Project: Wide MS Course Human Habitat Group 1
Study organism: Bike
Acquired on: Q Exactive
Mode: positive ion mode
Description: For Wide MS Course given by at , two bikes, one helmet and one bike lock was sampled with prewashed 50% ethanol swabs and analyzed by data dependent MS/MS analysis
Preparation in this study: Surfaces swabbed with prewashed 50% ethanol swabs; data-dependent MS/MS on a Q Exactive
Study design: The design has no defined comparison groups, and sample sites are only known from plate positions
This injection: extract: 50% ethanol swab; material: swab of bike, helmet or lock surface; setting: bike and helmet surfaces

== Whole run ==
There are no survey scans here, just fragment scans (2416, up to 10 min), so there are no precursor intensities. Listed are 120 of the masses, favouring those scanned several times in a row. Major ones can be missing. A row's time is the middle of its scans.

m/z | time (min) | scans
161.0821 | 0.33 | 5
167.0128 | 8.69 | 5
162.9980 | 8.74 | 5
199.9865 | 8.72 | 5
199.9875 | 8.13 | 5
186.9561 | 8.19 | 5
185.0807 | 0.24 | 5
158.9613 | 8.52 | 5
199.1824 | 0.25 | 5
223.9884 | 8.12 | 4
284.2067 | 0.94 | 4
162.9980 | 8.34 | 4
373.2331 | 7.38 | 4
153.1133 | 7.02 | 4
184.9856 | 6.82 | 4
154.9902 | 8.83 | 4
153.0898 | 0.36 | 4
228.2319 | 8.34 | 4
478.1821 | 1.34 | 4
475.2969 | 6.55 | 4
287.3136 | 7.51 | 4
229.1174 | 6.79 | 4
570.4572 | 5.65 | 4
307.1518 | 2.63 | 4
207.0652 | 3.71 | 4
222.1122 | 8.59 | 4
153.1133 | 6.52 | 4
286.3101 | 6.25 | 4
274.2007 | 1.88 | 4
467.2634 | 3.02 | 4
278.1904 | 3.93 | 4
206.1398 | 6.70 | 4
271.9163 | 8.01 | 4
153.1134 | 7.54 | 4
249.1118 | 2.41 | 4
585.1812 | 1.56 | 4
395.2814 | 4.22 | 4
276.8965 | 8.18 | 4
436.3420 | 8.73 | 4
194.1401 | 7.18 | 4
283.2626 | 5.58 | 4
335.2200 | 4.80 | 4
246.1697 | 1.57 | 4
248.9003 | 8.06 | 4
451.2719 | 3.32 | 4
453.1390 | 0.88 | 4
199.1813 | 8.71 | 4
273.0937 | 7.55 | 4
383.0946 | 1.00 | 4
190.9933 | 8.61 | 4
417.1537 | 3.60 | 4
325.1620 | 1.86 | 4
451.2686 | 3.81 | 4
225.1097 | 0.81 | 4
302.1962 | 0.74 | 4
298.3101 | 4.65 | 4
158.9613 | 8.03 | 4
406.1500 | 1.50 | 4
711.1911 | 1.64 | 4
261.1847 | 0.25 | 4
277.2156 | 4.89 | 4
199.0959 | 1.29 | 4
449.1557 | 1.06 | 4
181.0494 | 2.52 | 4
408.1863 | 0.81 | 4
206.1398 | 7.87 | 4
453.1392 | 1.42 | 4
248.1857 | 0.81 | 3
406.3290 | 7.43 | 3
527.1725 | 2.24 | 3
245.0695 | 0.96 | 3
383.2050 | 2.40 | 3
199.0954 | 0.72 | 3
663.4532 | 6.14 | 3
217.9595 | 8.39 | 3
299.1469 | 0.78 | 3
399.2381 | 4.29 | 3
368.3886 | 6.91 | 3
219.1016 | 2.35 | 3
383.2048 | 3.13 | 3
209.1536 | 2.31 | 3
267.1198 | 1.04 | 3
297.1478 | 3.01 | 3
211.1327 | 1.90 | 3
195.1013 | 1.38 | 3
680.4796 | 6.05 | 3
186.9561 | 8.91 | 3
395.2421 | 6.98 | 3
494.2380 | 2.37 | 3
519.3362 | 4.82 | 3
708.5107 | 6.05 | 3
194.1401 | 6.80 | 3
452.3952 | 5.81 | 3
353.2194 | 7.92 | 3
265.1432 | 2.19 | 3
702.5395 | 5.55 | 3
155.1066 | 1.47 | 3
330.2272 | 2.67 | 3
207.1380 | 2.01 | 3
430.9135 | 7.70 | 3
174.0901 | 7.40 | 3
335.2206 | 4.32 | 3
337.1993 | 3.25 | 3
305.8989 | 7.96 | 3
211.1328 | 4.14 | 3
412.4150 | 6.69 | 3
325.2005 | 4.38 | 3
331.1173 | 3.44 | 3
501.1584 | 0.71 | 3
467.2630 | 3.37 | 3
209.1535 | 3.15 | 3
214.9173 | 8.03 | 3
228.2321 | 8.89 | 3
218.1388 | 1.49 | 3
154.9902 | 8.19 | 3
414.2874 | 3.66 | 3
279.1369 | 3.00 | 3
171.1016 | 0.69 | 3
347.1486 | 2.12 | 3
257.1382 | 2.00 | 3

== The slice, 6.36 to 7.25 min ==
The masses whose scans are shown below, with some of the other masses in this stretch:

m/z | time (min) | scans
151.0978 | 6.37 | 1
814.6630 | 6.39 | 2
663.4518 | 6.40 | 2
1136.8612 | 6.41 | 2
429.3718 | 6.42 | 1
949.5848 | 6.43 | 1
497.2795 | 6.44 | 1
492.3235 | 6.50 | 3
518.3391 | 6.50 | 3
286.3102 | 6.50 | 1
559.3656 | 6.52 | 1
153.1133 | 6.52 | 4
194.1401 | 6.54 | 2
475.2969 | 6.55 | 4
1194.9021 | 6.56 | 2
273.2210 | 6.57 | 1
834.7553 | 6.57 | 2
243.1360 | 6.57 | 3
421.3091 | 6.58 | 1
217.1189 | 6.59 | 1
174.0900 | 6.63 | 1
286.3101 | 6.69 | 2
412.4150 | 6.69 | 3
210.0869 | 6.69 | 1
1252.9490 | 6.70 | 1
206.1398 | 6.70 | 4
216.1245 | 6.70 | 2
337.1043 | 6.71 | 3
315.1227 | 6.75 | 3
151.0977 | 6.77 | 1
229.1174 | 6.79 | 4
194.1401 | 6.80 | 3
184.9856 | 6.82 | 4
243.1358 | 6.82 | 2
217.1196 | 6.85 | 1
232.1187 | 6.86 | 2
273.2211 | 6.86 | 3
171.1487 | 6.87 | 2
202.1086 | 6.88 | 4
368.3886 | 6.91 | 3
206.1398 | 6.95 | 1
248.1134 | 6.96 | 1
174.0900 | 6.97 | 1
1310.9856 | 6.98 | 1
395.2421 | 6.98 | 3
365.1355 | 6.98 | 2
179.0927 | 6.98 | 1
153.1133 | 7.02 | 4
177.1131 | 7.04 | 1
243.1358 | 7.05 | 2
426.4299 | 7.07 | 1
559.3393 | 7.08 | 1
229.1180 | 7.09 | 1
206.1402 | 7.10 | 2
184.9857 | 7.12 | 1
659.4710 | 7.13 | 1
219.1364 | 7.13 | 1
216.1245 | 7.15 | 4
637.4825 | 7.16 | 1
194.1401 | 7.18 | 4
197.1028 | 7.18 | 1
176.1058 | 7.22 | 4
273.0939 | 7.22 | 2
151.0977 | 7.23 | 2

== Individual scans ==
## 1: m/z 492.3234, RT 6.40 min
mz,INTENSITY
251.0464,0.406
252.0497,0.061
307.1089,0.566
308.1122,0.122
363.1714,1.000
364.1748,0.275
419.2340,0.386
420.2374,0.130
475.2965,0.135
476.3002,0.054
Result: Tentatively bis(2,4-ditert-butylphenyl) hydrogen phosphate, CC(C)(C)c1ccc(OP(=O)(O)Oc2ccc(C(C)(C)C)cc2C(C)(C)C)c(C(C)(C)C)c1 (C28H43O4P, [M+NH4]+). Estimated probability 0.64.
Possible structures for C28H43O4P [M+NH4]+ (probability):
- 0.64 bis(2,4-ditert-butylphenyl) hydrogen phosphate, CC(C)(C)c1ccc(OP(=O)(O)Oc2ccc(C(C)(C)C)cc2C(C)(C)C)c(C(C)(C)C)c1
- 0.04 bis(2,6-ditert-butylphenyl) hydrogen phosphate, CC(C)(C)c1cccc(C(C)(C)C)c1OP(=O)(O)Oc1c(C(C)(C)C)cccc1C(C)(C)C
- 0.03 bis(3,5-ditert-butylphenyl) hydrogen phosphate, CC(C)(C)c1cc(OP(=O)(O)Oc2cc(C(C)(C)C)cc(C(C)(C)C)c2)cc(C(C)(C)C)c1
- 0.29 something else
Peak formulas, by exact mass:
- m/z 251.0464 C12H12O4P+
- m/z 307.1089 C16H20O4P+ loss of C12H27N
- m/z 363.1714 C20H28O4P+ loss of C8H19N
- m/z 419.2340 C24H36O4P+ loss of C4H11N
- m/z 475.2965 C28H44O4P+ loss of NH3

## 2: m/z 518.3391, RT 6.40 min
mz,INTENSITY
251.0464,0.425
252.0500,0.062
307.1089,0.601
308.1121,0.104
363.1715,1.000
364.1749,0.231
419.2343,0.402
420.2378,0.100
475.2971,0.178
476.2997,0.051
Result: Ion formula probably C30H49NO4P+. Estimated probability 0.70.
Peak formulas, by exact mass:
- m/z 251.0464 C12H12O4P+
- m/z 307.1089 C16H20O4P+
- m/z 363.1715 C20H28O4P+ loss of C10H21N
- m/z 419.2343 C24H36O4P+ loss of C6H13N
- m/z 475.2971 C28H44O4P+ loss of C2H5N

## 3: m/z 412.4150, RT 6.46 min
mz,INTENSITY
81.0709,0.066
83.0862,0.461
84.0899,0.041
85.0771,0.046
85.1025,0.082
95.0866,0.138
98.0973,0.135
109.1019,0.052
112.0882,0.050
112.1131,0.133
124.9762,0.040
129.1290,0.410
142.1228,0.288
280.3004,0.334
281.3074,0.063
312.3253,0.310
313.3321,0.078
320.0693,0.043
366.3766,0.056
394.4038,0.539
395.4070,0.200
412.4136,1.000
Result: C26H54NO2+; most likely C26H53NO2 as [M+H]+. No structure assigned. Estimated probability 0.74.
Peak formulas, by exact mass:
- m/z 83.0862 C6H11+
- m/z 98.0973 C6H12N+
- m/z 109.1019 C8H13+
- m/z 142.1228 C8H16NO+
- m/z 280.3004 C19H38N+ loss of C7H16O2
- m/z 312.3253 C20H42NO+ loss of C6H12O
- m/z 394.4038 C26H52NO+ loss of H2O
- m/z 412.4136 precursor

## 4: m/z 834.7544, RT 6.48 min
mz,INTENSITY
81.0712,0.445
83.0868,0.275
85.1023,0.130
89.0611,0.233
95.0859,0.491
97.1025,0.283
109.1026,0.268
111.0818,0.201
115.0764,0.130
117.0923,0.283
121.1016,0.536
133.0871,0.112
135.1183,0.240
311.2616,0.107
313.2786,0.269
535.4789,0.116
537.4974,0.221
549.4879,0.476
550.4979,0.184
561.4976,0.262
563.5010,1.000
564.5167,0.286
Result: Ion formula C52H100NO6+; adduct and structure open.

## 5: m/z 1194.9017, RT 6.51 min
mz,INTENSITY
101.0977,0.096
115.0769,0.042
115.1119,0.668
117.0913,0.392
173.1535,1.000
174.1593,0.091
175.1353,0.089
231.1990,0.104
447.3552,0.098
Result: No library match. No formula scored well. By mass alone: 117.0913 C6H13O2+, 115.1119 C7H15O+.

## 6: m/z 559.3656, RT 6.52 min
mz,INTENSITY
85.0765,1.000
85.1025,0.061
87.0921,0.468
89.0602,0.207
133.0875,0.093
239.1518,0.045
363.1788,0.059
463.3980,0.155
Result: Ion formula probably C32H52N2O4P+. This ion alone may not settle the call. Estimated probability 0.69.
Peak formulas, by exact mass:
- m/z 85.0765 C4H9N2+
- m/z 87.0921 C4H11N2+
- m/z 239.1518 C9H24N2O3P+

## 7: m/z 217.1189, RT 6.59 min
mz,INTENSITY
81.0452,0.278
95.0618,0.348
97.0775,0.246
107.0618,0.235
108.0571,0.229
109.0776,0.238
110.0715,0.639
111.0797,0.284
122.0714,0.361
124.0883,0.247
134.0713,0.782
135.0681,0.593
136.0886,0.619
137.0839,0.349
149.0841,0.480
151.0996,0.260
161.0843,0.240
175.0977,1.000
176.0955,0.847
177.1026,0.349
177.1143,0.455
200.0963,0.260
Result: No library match. No formula scored well. By mass alone: 134.0713 C7H8N3+, 81.0452 C4H5N2+.

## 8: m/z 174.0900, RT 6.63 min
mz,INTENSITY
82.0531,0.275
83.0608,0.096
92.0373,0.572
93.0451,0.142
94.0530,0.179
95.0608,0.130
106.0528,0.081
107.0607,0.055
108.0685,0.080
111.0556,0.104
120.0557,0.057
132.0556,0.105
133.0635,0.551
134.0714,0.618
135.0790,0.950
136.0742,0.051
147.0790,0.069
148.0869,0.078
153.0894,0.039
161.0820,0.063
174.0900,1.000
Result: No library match. No formula scored well. By mass alone: 132.0556 C7H6N3+, 120.0557 C6H6N3+, 107.0607 C6H7N2+.

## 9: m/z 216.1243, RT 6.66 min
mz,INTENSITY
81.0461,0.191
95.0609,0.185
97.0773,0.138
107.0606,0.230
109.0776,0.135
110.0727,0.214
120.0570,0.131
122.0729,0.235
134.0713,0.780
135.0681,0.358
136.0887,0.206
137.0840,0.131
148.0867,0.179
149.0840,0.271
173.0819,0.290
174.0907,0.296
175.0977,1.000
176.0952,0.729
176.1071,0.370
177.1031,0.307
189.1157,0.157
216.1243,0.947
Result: Ion formula C11H14N5+; adduct and structure open. A better scan would help confirm this.

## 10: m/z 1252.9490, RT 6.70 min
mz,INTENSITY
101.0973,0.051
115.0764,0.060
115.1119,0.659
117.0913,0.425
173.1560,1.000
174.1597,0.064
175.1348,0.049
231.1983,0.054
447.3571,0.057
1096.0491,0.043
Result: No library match. No formula scored well. By mass alone: 117.0913 C6H13O2+, 115.1119 C7H15O+.

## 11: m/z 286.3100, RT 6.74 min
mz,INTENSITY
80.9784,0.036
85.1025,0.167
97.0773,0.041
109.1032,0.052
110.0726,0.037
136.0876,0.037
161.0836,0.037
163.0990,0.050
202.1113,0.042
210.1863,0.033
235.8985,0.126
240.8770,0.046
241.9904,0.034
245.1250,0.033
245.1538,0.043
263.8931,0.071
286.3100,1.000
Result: Ion formula probably C18H40NO+. A better scan would help confirm this.

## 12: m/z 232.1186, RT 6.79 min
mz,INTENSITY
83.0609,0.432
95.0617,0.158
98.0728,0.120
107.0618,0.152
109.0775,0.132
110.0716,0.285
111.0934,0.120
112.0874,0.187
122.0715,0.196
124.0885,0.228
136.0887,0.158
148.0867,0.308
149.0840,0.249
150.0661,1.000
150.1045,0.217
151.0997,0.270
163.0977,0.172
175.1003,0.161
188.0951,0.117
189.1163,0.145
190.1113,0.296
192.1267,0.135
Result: Ion formula probably C11H14N5O+. This ion alone may not settle the call. Estimated probability 0.85.
Peak formulas, by exact mass:
- m/z 83.0609 C4H7N2+ loss of C7H7N3O
- m/z 110.0716 C5H8N3+ loss of C6H6N2O
- m/z 112.0874 C5H10N3+ loss of C6H4N2O
- m/z 122.0715 C6H8N3+ loss of C5H6N2O
- m/z 148.0867 C8H10N3+ loss of C3H4N2O
- m/z 149.0840 C9H11NO+•
- m/z 150.0661 C7H8N3O+ loss of C4H6N2
- m/z 151.0997 C9H13NO+•
- m/z 163.0977 C8H11N4+ loss of C3H3NO

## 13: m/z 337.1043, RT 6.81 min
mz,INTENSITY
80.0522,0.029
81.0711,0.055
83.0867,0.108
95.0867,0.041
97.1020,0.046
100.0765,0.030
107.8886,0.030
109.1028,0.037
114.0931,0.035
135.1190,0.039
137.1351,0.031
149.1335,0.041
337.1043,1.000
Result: Ion formula probably C18H18NaO5+.

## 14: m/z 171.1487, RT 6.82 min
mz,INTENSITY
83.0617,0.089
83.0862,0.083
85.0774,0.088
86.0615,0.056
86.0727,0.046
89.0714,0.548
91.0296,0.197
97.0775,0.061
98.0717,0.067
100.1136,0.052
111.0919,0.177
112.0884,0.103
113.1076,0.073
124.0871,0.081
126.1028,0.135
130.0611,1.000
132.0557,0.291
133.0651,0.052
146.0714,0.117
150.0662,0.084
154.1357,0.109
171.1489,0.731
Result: Ion formula probably C9H19N2O+. This spectrum alone may not be enough to confirm it.

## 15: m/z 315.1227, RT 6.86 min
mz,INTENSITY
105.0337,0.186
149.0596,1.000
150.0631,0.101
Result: [M+H]+ of C18H18O5; probably Diethylene glycol dibenzoate, O=C(OCCOCCOC(=O)c1ccccc1)c1ccccc1 or a near isomer. Estimated probability 0.89.
Possible structures for C18H18O5 [M+H]+ (probability):
- 0.42 Diethylene glycol dibenzoate, O=C(OCCOCCOC(=O)c1ccccc1)c1ccccc1
- 0.58 something else
Peak formulas, by exact mass:
- m/z 105.0337 C7H5O+
- m/z 149.0596 C9H9O2+ loss of C9H10O3

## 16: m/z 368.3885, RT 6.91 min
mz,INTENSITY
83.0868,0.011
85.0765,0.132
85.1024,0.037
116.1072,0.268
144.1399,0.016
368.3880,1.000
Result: Ion formula probably C24H50NO+. Estimated probability 0.57.
Possible structures for C24H49NO [M+H]+ (probability):
- 0.06 N,N-dimethyldocosanamide, CCCCCCCCCCCCCCCCCCCCCC(=O)N(C)C
- 0.06 CCCCCCCCCCCCCCCCCCNC(=O)C(C)C(C)C (in silico)
- 0.04 N-octadecylhexanamide, CCCCCCCCCCCCCCCCCCNC(=O)CCCCC
- 0.84 something else
Peak formulas, by exact mass:
- m/z 116.1072 C6H14NO+
- m/z 368.3880 precursor

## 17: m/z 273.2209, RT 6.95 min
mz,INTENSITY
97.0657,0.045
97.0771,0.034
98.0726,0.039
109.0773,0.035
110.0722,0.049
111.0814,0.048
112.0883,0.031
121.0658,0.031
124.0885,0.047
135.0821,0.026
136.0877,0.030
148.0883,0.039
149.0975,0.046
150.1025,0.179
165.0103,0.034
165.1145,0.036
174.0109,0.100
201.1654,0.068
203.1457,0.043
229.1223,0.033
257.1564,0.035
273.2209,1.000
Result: Ion formula probably C19H29O+. A better scan would help confirm this.

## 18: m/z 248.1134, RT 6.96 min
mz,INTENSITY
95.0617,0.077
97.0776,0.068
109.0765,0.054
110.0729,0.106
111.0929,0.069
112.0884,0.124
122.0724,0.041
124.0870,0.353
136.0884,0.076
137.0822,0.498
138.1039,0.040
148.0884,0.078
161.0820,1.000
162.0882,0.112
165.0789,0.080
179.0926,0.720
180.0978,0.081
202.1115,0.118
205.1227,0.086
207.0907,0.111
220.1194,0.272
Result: Ion formula probably C11H14N5O2+. Estimated probability 0.61.
Peak formulas, by exact mass:
- m/z 109.0765 C6H9N2+ loss of C5H5N3O2
- m/z 124.0870 C6H10N3+ loss of C5H4N2O2
- m/z 137.0822 C6H9N4+ loss of C5H5NO2
- m/z 161.0820 C8H9N4+ loss of C3H5NO2
- m/z 179.0926 C8H11N4O+ loss of C3H3NO
- m/z 220.1194 C10H14N5O+ loss of CO

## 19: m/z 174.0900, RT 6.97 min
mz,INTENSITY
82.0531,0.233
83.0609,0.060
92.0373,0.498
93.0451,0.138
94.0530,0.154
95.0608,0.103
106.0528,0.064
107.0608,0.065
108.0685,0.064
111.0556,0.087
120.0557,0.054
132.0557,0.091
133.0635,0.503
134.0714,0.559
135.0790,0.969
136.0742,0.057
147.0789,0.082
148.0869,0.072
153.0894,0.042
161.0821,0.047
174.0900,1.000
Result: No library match. No formula scored well. By mass alone: 134.0714 C7H8N3+, 132.0557 C7H6N3+, 120.0557 C6H6N3+, 107.0608 C6H7N2+.

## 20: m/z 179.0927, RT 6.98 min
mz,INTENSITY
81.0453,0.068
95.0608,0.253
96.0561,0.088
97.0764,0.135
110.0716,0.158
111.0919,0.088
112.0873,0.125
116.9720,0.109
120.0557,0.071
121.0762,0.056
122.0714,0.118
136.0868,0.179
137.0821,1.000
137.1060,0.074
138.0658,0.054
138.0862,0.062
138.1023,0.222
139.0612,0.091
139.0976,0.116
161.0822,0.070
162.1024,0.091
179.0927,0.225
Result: C8H11N4O+; most likely C8H10N4O as [M+H]+. No structure assigned. Estimated probability 0.83.
Peak formulas, by exact mass:
- m/z 81.0453 C4H5N2+ loss of C4H6N2O
- m/z 95.0608 C5H7N2+ loss of C3H4N2O
- m/z 96.0561 C4H6N3+ loss of C4H5NO
- m/z 97.0764 C5H9N2+ loss of C3H2N2O
- m/z 110.0716 C5H8N3+ loss of C3H3NO
- m/z 111.0919 C6H11N2+ loss of C2N2O
- m/z 112.0873 C5H10N3+ loss of C3HNO
- m/z 120.0557 C6H6N3+ loss of C2H5NO
- m/z 121.0762 C7H9N2+ loss of CH2N2O
- m/z 122.0714 C6H8N3+ loss of C2H3NO
- m/z 136.0868 C7H10N3+ loss of HNCO
- m/z 137.0821 C6H9N4+ loss of C2H2O
- m/z 138.0658 C6H8N3O+ loss of C2H3N
- m/z 139.0612 C5H7N4O+ loss of C3H4
- m/z 161.0822 C8H9N4+ loss of H2O
- m/z 179.0927 precursor

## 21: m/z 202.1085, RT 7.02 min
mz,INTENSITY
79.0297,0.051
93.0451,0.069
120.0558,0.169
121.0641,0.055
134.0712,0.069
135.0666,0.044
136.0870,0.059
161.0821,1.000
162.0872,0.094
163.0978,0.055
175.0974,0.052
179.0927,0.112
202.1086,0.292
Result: Ion formula C10H12N5+; adduct and structure open. Estimated probability 0.99.
Peak formulas, by exact mass:
- m/z 79.0297 C4H3N2+ loss of C6H9N3
- m/z 93.0451 C5H5N2+ loss of C5H7N3
- m/z 120.0558 C6H6N3+ loss of C4H6N2
- m/z 134.0712 C7H8N3+ loss of C3H4N2
- m/z 136.0870 C7H10N3+ loss of C3H2N2
- m/z 161.0821 C8H9N4+ loss of C2H3N
- m/z 163.0978 C8H11N4+ loss of C2HN
- m/z 175.0974 C9H11N4+ loss of HCN
- m/z 202.1086 precursor

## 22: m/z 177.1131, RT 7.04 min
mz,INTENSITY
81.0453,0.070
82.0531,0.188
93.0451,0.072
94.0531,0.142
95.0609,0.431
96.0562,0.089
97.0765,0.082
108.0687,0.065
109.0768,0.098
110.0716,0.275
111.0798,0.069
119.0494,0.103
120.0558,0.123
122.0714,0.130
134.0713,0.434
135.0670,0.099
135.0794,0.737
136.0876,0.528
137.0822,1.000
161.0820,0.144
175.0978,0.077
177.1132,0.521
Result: Ion formula C9H13N4+; adduct and structure open. Estimated probability 0.99.
Peak formulas, by exact mass:
- m/z 81.0453 C4H5N2+ loss of C5H8N2
- m/z 93.0451 C5H5N2+ loss of C4H8N2
- m/z 94.0531 C5H6N2+•
- m/z 95.0609 C5H7N2+ loss of C4H6N2
- m/z 96.0562 C4H6N3+ loss of C5H7N
- m/z 97.0765 C5H9N2+ loss of C4H4N2
- m/z 109.0768 C6H9N2+ loss of C3H4N2
- m/z 110.0716 C5H8N3+ loss of C4H5N
- m/z 120.0558 C6H6N3+ loss of C3H7N
- m/z 122.0714 C6H8N3+ loss of C3H5N
- m/z 134.0713 C7H8N3+ loss of C2H5N
- m/z 136.0876 C7H10N3+ loss of C2H3N
- m/z 137.0822 C6H9N4+ loss of C3H4
- m/z 161.0820 C8H9N4+ loss of CH4
- m/z 177.1132 precursor

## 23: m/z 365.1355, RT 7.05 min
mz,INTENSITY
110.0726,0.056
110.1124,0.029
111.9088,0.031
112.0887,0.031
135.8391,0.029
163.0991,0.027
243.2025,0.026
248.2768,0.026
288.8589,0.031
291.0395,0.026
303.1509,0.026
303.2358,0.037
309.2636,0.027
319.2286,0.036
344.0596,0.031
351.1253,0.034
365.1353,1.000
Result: Ion formula C20H22NaO5+; adduct and structure open. This ion alone may not settle the call.

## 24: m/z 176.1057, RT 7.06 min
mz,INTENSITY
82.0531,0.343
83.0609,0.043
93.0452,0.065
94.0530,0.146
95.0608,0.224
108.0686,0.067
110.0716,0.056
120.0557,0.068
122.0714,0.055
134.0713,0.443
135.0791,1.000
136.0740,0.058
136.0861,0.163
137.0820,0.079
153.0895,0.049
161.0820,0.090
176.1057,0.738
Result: Ion formula probably C11H14NO+. This spectrum alone may not be enough to confirm it.

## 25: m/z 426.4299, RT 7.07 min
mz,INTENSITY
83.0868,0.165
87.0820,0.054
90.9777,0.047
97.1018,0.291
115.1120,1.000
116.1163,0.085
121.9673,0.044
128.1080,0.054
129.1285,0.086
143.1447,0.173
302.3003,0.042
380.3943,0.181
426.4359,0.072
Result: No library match. Formula candidates: C27H56NO2+ 0.50. The first would be C27H55NO2 as [M+H]+. Under C27H56NO2+: fragment formulas: 128.1080 C7H14NO+, 115.1120 C7H15O+, 97.1018 C7H13+.

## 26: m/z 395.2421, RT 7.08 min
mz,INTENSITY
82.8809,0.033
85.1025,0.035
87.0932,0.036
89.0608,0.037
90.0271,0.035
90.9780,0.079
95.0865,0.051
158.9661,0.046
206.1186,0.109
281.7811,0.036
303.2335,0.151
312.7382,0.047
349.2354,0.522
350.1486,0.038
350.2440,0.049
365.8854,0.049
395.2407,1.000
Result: Ion formula probably C20H36NaO6+. Estimated probability 0.66.
Peak formulas, by exact mass:
- m/z 95.0865 C7H11+
- m/z 303.2335 C20H31O2+
- m/z 349.2354 C19H34NaO4+ loss of CH2O2
- m/z 395.2407 precursor

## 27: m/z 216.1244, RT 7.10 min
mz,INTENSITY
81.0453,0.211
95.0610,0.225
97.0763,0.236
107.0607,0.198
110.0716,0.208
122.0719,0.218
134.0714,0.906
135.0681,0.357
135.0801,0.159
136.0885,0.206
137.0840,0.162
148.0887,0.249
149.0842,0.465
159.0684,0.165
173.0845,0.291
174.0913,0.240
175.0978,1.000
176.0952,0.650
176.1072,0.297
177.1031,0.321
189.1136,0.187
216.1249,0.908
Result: Ion formula probably C11H14N5+. This spectrum alone may not be enough to confirm it.

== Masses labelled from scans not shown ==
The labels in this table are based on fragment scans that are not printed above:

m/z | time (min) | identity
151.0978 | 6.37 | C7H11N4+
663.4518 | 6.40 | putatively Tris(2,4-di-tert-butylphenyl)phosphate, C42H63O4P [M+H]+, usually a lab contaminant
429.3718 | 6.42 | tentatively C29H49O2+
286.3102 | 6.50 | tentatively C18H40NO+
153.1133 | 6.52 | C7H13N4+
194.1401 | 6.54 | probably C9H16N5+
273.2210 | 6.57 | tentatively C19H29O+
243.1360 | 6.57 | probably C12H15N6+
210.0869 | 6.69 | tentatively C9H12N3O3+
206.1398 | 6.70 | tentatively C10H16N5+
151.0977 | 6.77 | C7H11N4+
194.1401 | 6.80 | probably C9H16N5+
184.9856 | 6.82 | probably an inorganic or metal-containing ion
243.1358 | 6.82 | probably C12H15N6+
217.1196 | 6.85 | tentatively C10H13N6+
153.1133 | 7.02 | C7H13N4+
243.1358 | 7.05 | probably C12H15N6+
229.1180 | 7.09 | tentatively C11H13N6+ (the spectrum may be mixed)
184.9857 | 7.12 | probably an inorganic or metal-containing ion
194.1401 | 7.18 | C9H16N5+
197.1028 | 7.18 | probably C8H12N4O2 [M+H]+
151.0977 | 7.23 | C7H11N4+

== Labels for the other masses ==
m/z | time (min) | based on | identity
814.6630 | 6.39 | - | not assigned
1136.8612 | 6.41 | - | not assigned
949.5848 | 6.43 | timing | probably [2M+H]+ of the molecule that gives 492.3235 (C28H43O4P), usually a lab contaminant
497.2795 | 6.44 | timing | probably [M+Na]+ of the molecule that gives 492.3235 (C28H43O4P), usually a lab contaminant
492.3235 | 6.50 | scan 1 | tentatively bis(2,4-ditert-butylphenyl) hydrogen phosphate, C28H43O4P [M+NH4]+, usually a lab contaminant
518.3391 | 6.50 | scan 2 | tentatively C30H49NO4P+
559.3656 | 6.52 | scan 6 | tentatively C32H52N2O4P+
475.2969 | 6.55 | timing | probably [M+H]+ of the molecule that gives 492.3235 (C28H43O4P), usually a lab contaminant
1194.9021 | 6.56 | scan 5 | not assigned
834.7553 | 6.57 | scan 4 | probably C52H100NO6+
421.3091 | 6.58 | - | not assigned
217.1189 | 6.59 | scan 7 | not assigned
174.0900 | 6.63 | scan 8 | not assigned
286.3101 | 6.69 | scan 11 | tentatively C18H40NO+
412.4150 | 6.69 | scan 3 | probably C26H53NO2 [M+H]+
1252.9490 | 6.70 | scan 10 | not assigned
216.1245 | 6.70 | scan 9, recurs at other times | probably C11H14N5+ (perhaps background, or a peak's tail)
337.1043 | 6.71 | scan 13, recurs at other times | tentatively C18H18NaO5+ (perhaps background, or a peak's tail)
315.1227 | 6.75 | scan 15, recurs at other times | likely Diethylene glycol dibenzoate or an isomer, C18H18O5 [M+H]+, usually a lab contaminant (perhaps background, or a peak's tail)
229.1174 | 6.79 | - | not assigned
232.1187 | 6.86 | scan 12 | tentatively C11H14N5O+
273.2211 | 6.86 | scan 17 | tentatively C19H29O+
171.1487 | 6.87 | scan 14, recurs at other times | tentatively C9H19N2O+ (perhaps background, or a peak's tail)
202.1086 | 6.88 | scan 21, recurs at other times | C10H12N5+ (perhaps background, or a peak's tail)
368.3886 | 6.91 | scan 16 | tentatively C24H50NO+
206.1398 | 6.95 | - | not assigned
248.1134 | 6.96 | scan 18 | tentatively C11H14N5O2+
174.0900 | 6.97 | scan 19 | not assigned
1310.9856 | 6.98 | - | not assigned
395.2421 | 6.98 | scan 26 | tentatively C20H36NaO6+
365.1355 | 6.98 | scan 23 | probably C20H22NaO5+
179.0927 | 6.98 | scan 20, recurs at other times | probably C8H10N4O [M+H]+ (perhaps background, or a peak's tail)
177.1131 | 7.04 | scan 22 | C9H13N4+
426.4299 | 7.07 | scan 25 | not assigned
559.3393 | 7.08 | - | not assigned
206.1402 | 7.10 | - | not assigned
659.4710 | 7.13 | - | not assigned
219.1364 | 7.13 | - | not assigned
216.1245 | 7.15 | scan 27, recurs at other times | tentatively C11H14N5+ (perhaps background, or a peak's tail)
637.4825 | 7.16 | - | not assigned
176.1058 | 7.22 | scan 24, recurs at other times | tentatively C11H14NO+ (perhaps background, or a peak's tail)
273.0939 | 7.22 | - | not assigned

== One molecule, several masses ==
- At 6.50 min, 4 masses probably come from one molecule, tentatively bis(2,4-ditert-butylphenyl) hydrogen phosphate (C28H43O4P), usually a lab contaminant: 492.3235 [M+NH4]+, 475.2969 [M+H]+, 497.2795 [M+Na]+ and 949.5848 [2M+H]+.